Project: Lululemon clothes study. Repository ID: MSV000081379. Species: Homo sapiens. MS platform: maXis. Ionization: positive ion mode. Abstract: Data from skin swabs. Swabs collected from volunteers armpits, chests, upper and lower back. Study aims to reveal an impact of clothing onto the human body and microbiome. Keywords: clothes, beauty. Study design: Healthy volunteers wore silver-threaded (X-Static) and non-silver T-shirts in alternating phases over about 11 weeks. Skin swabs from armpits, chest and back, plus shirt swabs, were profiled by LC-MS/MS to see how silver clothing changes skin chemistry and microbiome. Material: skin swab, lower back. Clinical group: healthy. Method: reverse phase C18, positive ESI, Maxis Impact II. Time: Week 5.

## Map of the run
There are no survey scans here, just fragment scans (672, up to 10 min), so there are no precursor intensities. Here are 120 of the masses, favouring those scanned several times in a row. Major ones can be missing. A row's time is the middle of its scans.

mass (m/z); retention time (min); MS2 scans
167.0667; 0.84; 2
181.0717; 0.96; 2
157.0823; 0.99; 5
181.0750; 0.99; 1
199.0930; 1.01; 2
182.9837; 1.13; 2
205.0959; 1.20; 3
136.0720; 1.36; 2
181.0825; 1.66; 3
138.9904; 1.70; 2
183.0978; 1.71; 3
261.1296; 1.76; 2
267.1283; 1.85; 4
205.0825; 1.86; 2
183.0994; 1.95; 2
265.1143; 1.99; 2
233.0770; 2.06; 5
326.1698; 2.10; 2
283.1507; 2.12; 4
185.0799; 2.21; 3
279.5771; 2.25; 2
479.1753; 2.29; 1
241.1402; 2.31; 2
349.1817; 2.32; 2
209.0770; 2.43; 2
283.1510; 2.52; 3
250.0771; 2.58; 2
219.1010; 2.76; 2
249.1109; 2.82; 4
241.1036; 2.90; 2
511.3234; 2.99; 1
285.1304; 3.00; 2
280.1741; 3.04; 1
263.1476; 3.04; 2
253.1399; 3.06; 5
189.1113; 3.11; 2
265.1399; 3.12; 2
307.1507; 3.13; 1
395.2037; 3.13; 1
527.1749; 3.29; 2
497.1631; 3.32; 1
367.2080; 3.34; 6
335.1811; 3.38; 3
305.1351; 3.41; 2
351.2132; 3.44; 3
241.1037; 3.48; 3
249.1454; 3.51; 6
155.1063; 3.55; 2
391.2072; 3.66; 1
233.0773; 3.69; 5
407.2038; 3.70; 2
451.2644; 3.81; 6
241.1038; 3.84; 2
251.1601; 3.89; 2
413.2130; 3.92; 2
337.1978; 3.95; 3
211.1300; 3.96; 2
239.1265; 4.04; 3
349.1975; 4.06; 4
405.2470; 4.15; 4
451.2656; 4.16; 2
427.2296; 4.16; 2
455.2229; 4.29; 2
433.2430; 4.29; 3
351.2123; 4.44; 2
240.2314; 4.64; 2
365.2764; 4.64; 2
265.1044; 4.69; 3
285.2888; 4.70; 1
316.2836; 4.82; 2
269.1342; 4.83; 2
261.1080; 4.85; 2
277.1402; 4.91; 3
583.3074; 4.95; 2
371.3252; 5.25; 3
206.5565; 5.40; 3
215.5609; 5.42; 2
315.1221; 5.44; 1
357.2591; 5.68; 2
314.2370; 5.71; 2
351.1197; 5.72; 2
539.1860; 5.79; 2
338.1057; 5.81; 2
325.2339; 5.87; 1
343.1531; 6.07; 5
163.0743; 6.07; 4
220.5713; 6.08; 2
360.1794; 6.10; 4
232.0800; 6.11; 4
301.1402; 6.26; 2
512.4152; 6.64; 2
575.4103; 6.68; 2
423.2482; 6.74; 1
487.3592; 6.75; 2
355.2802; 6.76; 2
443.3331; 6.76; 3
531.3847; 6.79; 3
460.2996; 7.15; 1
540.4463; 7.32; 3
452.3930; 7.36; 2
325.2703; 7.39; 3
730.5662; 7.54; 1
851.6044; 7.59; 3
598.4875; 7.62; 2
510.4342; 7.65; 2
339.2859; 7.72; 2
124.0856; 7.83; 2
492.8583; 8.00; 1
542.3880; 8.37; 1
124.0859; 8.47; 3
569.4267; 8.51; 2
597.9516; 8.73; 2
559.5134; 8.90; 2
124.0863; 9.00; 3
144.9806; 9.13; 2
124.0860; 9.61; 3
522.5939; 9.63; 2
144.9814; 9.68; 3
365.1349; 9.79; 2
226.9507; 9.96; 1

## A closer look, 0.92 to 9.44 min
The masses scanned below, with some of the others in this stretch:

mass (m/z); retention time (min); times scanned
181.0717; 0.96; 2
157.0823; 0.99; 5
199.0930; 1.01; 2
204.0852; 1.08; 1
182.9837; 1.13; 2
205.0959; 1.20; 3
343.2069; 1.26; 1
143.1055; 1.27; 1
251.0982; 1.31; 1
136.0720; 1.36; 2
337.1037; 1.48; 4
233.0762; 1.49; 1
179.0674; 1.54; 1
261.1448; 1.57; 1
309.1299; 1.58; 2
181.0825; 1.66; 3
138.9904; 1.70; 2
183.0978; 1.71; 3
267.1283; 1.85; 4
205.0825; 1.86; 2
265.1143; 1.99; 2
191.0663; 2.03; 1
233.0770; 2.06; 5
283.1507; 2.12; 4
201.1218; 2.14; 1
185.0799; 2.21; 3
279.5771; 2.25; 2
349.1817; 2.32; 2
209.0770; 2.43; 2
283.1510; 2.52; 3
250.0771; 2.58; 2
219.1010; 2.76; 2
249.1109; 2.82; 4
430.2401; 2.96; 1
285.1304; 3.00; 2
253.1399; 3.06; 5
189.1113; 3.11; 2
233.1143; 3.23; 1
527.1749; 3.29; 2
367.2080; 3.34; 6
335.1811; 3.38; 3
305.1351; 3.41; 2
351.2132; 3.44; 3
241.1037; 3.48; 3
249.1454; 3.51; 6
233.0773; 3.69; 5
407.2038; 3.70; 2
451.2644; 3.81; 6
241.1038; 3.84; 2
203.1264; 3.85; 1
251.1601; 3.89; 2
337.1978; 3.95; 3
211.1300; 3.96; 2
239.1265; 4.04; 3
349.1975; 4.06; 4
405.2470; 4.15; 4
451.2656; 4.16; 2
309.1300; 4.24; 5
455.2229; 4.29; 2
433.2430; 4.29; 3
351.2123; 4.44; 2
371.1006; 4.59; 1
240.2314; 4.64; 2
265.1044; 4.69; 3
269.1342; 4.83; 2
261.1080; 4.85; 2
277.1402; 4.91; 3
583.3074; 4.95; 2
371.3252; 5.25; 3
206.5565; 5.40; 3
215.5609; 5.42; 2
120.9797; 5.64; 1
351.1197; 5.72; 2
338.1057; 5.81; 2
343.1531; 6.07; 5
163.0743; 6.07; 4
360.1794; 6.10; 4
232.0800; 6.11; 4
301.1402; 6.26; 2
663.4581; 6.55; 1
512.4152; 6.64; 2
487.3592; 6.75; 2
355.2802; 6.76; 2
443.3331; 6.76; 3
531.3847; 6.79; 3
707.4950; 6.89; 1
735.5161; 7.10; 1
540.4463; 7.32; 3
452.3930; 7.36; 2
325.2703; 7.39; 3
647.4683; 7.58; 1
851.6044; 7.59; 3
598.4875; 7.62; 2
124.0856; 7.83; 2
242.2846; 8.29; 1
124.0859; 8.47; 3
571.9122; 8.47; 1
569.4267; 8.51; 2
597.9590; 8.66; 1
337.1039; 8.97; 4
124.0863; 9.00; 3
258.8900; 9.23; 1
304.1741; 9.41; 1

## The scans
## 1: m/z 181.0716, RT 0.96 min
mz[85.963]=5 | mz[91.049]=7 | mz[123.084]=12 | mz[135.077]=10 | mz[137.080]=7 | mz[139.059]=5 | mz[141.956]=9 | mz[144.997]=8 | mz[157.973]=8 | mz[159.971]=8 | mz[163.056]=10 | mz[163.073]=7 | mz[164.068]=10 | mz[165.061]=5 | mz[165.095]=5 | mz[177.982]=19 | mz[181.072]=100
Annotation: The ion is C7H9N4O2+. This scan alone may not settle the call.

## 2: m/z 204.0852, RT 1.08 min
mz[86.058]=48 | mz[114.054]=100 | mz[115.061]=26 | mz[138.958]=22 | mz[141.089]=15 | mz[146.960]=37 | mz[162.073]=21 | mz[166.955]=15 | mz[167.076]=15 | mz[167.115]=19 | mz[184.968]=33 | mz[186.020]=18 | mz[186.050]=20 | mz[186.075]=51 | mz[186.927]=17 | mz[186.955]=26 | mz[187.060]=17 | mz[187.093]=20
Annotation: Ion formula probably C8H14NO5+. This scan alone may not settle the call.

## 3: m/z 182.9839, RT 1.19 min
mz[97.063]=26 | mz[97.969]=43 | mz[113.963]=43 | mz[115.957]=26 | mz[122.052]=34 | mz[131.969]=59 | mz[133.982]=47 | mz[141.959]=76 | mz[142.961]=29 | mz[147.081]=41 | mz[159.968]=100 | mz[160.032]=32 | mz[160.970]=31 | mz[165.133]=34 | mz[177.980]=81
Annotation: Reads as inorganic or metal-containing ion. Confidence 0.80.

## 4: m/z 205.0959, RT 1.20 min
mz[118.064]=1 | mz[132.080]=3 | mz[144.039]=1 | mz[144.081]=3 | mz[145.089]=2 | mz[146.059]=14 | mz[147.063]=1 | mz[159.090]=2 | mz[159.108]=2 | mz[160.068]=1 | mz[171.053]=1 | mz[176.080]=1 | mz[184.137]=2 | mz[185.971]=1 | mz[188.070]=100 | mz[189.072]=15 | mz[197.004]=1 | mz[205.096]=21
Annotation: Likely Tryptophan, NC(Cc1c[nH]c2ccccc12)C(=O)O (C11H12N2O2, [M+H]+). Confidence 0.83.
Chance of each structure for C11H12N2O2 [M+H]+: Tryptophan, NC(Cc1c[nH]c2ccccc12)C(=O)O, p=0.83; not listed, p=0.17
Peaks: m/z 205.096 precursor; m/z 188.070 C11H10NO2+ loss of NH3; m/z 146.059 C9H8NO+ loss of C2H5NO

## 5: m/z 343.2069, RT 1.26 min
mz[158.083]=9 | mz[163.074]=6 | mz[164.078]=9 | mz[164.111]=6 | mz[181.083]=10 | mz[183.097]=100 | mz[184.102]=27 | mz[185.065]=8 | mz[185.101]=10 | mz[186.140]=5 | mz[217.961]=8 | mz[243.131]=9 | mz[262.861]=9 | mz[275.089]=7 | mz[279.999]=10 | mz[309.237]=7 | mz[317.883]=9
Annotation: The ion is C16H32NaO6+. This scan alone may not settle the call. Confidence 0.92.
Peaks: m/z 183.097 C8H16NaO3+; m/z 181.083 C8H14NaO3+

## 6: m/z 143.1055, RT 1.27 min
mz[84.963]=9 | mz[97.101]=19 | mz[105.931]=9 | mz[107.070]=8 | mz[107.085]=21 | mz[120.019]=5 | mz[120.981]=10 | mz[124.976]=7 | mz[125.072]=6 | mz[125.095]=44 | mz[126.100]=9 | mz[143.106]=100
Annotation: Ion C8H15O2+, likely [M+H]+ of C8H14O2; structure open. This scan alone may not settle the call. Confidence 0.89.
Chance of each structure for C8H14O2 [M+H]+: CCCC1CCCC(=O)O1, p=0.32; 4-butyl-2-methylidene-1,3-dioxolane, C=C1OCC(CCCC)O1, p=0.07; 5-ethyl-3,5-dimethyloxolan-2-one, CCC1(C)CC(C)C(=O)O1, p=0.06; not listed, p=0.55
Peaks: m/z 143.106 precursor; m/z 125.095 C8H13O+ loss of H2O; m/z 107.085 C8H11+ loss of 2 H2O; m/z 97.101 C7H13+ loss of CH2O2

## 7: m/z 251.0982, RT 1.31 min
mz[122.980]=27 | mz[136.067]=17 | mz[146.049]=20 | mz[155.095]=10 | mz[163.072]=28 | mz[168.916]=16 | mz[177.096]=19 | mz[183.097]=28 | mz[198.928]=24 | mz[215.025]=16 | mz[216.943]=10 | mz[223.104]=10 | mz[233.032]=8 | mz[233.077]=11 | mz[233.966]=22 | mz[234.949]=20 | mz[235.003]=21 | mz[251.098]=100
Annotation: Ion formula probably C10H16N2NaO4+. Another ion of the same compound would help confirm this.

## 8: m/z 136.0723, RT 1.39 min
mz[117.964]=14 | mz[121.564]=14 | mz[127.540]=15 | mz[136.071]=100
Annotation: Ion formula probably C3H10N3O3+. This scan alone may not settle the call.

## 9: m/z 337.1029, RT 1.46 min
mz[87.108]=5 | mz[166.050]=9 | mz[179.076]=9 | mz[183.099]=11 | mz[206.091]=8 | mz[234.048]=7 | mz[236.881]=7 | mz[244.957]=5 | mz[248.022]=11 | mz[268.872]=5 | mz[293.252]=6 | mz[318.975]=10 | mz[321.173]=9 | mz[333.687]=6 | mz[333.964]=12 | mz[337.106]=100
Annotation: The ion is C18H18NaO5+. Another ion of the same compound would help confirm this.

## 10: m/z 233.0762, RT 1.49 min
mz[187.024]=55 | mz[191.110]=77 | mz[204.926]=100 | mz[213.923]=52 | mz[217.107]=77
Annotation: The ion is C11H14NaO4+. Another ion of the same compound would help confirm this.

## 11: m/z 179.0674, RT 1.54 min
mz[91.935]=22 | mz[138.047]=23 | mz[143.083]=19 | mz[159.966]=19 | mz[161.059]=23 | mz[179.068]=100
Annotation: Ion formula probably C8H12NaO3+. Another ion of the same compound would help confirm this.

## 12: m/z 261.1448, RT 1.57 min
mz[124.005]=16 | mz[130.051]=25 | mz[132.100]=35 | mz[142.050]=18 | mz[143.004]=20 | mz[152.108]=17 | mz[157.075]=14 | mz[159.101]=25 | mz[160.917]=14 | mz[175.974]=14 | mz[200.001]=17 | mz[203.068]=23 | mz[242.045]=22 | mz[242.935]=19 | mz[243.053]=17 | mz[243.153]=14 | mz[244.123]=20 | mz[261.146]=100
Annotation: The ion is C11H21N2O5+. This scan alone may not settle the call.

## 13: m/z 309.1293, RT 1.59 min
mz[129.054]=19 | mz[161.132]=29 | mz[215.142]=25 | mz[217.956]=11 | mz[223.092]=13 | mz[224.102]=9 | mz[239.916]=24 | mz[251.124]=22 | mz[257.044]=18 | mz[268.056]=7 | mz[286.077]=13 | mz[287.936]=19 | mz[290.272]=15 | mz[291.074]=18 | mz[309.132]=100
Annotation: Ion formula probably C14H22NaO6+. Another ion of the same compound would help confirm this.

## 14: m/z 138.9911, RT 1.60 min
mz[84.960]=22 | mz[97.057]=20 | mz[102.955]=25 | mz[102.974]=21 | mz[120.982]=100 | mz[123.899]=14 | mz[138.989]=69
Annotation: Reads as inorganic or metal-containing ion. Confidence 0.80.

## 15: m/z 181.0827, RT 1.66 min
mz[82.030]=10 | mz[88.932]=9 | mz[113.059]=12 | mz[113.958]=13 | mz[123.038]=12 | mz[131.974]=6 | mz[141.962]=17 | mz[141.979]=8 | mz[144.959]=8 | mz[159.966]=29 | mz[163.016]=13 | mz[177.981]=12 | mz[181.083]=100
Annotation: Reads as inorganic or metal-containing ion. This scan alone may not settle the call. Confidence 0.77.

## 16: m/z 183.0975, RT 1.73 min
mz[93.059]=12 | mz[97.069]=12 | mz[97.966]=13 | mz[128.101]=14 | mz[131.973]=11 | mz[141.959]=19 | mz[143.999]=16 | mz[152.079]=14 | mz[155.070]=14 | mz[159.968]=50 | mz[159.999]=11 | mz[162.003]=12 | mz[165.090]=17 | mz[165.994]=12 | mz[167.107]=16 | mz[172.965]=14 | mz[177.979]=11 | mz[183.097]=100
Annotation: Ion formula probably C6H11N6O+. This scan alone may not settle the call. Some main peaks are unassigned, so the spectrum may be mixed.

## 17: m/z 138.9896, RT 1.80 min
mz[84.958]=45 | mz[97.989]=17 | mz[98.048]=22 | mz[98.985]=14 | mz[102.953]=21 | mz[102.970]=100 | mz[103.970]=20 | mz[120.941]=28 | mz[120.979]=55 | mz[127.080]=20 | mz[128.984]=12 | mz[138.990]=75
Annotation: Reads as inorganic or metal-containing ion. Confidence 0.80.

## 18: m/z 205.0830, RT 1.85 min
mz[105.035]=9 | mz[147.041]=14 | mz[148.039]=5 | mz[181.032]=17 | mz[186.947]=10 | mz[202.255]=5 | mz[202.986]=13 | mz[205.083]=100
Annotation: The ion is C10H14NaO3+. Another ion of the same compound would help confirm this.

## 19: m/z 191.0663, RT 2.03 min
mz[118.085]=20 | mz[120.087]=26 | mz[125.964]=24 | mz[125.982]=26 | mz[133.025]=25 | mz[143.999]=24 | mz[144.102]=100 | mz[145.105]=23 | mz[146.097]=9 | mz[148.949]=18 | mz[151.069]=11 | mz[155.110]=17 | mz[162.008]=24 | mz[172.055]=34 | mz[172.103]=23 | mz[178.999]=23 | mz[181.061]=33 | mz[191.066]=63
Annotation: Ion formula probably C9H12NaO3+. Another ion of the same compound would help confirm this. Some main peaks are unassigned, so the spectrum may be mixed.

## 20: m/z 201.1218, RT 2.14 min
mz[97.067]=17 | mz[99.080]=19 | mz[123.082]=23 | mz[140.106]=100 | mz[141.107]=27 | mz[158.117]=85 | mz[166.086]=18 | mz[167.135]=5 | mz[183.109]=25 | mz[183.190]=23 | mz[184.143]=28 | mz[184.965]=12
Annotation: Ion C9H17N2O3+, likely [M+H]+ of C9H16N2O3; structure open. Confidence 0.85.
Peaks: m/z 166.086 C9H12NO2+ loss of H2O + NH3; m/z 158.117 C8H16NO2+ loss of HNCO; m/z 140.106 C8H14NO+ loss of CH3NO2; m/z 123.082 C8H11O+ loss of CH6N2O2; m/z 99.080 C6H11O+; m/z 97.067 C6H9O+

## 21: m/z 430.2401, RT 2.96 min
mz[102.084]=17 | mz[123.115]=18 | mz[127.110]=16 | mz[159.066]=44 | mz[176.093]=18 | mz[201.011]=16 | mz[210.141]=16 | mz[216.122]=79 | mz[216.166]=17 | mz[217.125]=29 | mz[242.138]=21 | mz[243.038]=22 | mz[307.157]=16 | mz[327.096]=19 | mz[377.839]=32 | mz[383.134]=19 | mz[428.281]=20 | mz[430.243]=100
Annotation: Ion formula probably C21H36NO8+. This scan alone may not settle the call.

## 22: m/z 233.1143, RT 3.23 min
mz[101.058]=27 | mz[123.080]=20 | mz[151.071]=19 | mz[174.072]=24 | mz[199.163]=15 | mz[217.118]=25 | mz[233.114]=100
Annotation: Ion formula probably C12H18NaO3+. This scan alone may not settle the call.

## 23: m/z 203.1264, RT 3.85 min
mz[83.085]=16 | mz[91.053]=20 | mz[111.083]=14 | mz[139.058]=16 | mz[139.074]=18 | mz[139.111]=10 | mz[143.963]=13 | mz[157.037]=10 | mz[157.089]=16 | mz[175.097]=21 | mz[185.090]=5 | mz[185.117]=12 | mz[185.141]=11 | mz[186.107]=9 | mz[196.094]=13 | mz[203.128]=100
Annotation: The ion is C10H19O4+. This scan alone may not settle the call.

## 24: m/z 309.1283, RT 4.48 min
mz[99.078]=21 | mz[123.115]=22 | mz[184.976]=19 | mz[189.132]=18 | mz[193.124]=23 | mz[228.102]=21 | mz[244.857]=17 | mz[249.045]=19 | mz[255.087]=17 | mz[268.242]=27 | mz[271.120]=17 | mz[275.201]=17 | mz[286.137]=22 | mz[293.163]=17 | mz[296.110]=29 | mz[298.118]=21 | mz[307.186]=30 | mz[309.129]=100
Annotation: Ion formula probably C14H22NaO6+. Another ion of the same compound would help confirm this. Some main peaks are unassigned, so the spectrum may be mixed.

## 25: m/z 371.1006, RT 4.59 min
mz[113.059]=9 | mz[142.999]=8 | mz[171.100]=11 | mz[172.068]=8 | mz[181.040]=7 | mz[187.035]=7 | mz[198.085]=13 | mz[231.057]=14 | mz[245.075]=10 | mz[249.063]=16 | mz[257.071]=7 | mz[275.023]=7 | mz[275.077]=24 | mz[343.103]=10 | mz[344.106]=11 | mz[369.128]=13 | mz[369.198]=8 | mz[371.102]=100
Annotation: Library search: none. Formula: undetermined. Neutral losses: CO to 343.103.

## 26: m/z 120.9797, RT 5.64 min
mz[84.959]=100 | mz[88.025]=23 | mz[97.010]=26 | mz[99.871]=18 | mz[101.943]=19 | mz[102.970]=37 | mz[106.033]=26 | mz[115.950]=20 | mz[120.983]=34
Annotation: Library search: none. Formula: undetermined. Neutral losses: H2O to 102.970, 2 H2O to 84.959.

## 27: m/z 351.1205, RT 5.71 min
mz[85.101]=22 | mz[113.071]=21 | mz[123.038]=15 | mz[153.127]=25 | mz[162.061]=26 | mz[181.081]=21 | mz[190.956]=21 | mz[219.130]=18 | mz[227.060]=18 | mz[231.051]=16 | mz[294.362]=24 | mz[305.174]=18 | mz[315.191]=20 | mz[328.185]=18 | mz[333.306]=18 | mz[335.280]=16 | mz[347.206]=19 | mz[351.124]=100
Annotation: Ion formula probably C19H20NaO5+. Another ion of the same compound would help confirm this. Some main peaks are unassigned, so the spectrum may be mixed.

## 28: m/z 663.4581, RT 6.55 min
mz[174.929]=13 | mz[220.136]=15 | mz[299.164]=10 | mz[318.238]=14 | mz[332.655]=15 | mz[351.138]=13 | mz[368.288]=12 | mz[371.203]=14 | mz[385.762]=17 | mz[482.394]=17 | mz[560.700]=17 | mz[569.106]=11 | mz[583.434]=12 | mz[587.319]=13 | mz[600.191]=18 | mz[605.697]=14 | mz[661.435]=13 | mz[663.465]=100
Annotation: Ion formula probably C33H68NaO11+. Another ion of the same compound would help confirm this.

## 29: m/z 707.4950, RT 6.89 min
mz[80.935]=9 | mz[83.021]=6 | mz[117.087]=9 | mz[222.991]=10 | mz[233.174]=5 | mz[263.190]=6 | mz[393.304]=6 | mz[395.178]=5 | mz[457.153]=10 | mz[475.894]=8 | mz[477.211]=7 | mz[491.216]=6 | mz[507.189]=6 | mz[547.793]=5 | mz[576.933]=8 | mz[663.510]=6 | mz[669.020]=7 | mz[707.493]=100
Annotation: Ion formula probably C35H72NaO12+. Another ion of the same compound would help confirm this.

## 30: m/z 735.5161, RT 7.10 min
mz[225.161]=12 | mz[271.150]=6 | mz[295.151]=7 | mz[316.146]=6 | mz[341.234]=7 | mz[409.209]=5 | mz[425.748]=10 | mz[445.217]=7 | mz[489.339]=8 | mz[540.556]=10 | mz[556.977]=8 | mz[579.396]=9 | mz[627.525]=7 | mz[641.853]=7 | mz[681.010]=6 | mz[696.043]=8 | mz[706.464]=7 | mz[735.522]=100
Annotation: Ion formula probably C37H76NaO12+. Another ion of the same compound would help confirm this.

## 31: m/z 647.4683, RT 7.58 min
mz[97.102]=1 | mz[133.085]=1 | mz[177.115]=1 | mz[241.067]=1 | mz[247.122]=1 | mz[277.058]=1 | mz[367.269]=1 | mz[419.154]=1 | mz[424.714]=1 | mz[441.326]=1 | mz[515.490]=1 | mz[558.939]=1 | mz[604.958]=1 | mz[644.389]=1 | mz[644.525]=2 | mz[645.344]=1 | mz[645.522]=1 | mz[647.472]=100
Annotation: The ion is C33H68NaO10+. Another ion of the same compound would help confirm this.

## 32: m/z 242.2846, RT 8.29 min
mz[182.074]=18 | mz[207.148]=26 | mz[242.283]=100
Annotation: The ion is C16H36N+. This scan alone may not settle the call.

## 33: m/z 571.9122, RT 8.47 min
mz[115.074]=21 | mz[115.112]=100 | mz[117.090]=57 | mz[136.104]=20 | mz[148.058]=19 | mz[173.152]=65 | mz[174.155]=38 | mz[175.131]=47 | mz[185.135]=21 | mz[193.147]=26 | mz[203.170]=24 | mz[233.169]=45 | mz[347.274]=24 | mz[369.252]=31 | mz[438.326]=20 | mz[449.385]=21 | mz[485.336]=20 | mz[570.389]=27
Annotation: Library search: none. Formula: undetermined.

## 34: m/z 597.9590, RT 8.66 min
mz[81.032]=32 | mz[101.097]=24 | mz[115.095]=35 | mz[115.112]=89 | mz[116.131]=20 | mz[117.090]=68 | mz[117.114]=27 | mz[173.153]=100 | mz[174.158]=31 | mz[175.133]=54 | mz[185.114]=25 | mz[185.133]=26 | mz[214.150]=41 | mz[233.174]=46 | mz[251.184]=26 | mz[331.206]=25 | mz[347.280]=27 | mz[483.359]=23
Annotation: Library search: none. Formula: undetermined. By mass alone: 117.114 C4H13N4+.

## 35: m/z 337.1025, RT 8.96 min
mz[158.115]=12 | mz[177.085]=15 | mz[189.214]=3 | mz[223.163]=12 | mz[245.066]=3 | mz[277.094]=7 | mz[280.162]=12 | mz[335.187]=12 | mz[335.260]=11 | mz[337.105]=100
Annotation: Ion formula probably C18H18NaO5+. Another ion of the same compound would help confirm this.

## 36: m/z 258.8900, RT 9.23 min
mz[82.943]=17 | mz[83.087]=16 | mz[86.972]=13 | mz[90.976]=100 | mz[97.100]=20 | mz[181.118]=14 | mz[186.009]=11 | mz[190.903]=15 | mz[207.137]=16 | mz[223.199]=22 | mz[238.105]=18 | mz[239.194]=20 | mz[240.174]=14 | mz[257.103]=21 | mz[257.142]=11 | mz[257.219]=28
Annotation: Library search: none. Formula: undetermined.

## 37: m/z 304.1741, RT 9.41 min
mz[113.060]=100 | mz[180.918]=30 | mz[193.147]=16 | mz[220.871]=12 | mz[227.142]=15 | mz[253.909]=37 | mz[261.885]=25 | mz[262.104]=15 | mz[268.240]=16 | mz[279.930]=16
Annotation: The ion is C14H26NO6+. This scan alone may not settle the call.

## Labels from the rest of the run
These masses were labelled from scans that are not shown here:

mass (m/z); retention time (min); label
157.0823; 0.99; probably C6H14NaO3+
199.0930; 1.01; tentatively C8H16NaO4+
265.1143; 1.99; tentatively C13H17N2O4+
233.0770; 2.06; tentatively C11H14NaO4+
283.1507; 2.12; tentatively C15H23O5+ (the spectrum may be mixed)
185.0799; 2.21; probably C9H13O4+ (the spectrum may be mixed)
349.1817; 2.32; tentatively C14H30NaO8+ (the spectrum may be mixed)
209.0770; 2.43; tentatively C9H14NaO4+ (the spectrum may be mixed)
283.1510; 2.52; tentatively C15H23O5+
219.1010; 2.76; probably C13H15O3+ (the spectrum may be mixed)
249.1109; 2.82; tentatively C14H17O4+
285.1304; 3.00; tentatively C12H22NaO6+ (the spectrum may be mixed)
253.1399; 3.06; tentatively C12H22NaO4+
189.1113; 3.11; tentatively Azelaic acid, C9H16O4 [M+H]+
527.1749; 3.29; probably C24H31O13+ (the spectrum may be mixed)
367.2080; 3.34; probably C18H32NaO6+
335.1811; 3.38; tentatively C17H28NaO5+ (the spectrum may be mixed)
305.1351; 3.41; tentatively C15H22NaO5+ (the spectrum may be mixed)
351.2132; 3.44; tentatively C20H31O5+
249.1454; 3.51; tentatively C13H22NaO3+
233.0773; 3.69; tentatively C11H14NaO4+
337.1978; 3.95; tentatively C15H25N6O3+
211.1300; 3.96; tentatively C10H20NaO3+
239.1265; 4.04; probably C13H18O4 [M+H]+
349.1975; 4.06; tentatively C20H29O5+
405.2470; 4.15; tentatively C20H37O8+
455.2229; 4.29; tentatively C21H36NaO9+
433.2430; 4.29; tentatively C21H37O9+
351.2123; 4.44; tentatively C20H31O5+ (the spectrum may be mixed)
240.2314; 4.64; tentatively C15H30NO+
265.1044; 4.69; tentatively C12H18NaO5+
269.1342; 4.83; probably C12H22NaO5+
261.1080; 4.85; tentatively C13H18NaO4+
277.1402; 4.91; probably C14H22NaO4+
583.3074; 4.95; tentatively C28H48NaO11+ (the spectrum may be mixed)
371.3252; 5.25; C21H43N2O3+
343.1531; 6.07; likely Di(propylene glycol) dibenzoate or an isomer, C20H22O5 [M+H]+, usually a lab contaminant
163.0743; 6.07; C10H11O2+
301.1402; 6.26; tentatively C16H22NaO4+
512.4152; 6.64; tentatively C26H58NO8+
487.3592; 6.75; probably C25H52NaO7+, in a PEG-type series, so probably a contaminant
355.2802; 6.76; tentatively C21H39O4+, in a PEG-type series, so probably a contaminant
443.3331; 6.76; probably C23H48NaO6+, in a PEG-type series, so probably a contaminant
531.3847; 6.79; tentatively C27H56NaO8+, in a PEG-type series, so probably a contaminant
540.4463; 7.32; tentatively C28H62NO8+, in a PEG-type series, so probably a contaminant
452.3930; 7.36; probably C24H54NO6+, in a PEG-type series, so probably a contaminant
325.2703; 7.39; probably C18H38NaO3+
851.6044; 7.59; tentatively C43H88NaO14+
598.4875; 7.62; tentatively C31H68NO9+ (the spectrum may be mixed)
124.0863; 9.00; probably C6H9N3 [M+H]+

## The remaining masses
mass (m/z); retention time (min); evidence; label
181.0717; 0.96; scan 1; probably C7H9N4O2+
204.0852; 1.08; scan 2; tentatively C8H14NO5+
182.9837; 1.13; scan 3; probably an inorganic or metal-containing ion
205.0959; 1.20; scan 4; likely Tryptophan, C11H12N2O2 [M+H]+
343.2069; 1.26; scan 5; probably C16H32NaO6+
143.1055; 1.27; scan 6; probably C8H14O2 [M+H]+
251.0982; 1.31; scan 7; tentatively C10H16N2NaO4+
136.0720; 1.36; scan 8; tentatively C3H10N3O3+
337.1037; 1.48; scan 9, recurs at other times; probably C18H18NaO5+ (perhaps background, or a peak's tail)
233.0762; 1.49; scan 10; probably C11H14NaO4+
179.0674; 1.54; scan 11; tentatively C8H12NaO3+
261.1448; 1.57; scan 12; probably C11H21N2O5+
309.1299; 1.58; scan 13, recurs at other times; tentatively C14H22NaO6+ (perhaps background, or a peak's tail)
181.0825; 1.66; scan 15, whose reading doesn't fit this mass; not assigned
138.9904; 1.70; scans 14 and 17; probably an inorganic or metal-containing ion
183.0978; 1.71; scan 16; tentatively C6H11N6O+ (the spectrum may be mixed)
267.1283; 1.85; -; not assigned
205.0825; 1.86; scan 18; probably C10H14NaO3+
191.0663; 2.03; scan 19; tentatively C9H12NaO3+ (the spectrum may be mixed)
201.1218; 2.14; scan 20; probably C9H16N2O3 [M+H]+
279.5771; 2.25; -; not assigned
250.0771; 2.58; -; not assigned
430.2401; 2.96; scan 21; tentatively C21H36NO8+
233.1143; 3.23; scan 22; tentatively C12H18NaO3+
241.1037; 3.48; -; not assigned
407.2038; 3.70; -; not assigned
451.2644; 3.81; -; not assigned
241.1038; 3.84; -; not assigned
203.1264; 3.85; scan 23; probably C10H19O4+
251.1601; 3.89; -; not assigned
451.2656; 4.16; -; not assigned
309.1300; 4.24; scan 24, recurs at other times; tentatively C14H22NaO6+ (the spectrum may be mixed) (perhaps background, or a peak's tail)
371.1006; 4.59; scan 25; not assigned
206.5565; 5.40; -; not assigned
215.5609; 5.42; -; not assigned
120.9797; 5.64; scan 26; not assigned
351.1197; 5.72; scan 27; tentatively C19H20NaO5+ (the spectrum may be mixed)
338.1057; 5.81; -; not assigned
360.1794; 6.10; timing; probably [M+NH4]+ of the molecule that gives 343.1531 (likely Di(propylene glycol) dibenzoate or an isomer), usually a lab contaminant
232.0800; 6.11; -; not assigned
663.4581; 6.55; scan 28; tentatively C33H68NaO11+, in a PEG-type series, so probably a contaminant
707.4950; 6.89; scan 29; tentatively C35H72NaO12+
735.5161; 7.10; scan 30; tentatively C37H76NaO12+
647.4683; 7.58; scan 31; probably C33H68NaO10+
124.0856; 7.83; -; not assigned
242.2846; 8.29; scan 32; probably C16H36N+
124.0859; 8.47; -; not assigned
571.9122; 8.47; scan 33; not assigned
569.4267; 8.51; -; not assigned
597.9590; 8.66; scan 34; not assigned
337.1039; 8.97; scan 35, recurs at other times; tentatively C18H18NaO5+ (perhaps background, or a peak's tail)
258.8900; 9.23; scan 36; not assigned
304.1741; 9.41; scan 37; probably C14H26NO6+

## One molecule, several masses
- At 6.07 min, 2 masses probably come from one molecule, likely Di(propylene glycol) dibenzoate or an isomer (C20H22O5), usually a lab contaminant: 343.1531 [M+H]+ and 360.1794 [M+NH4]+.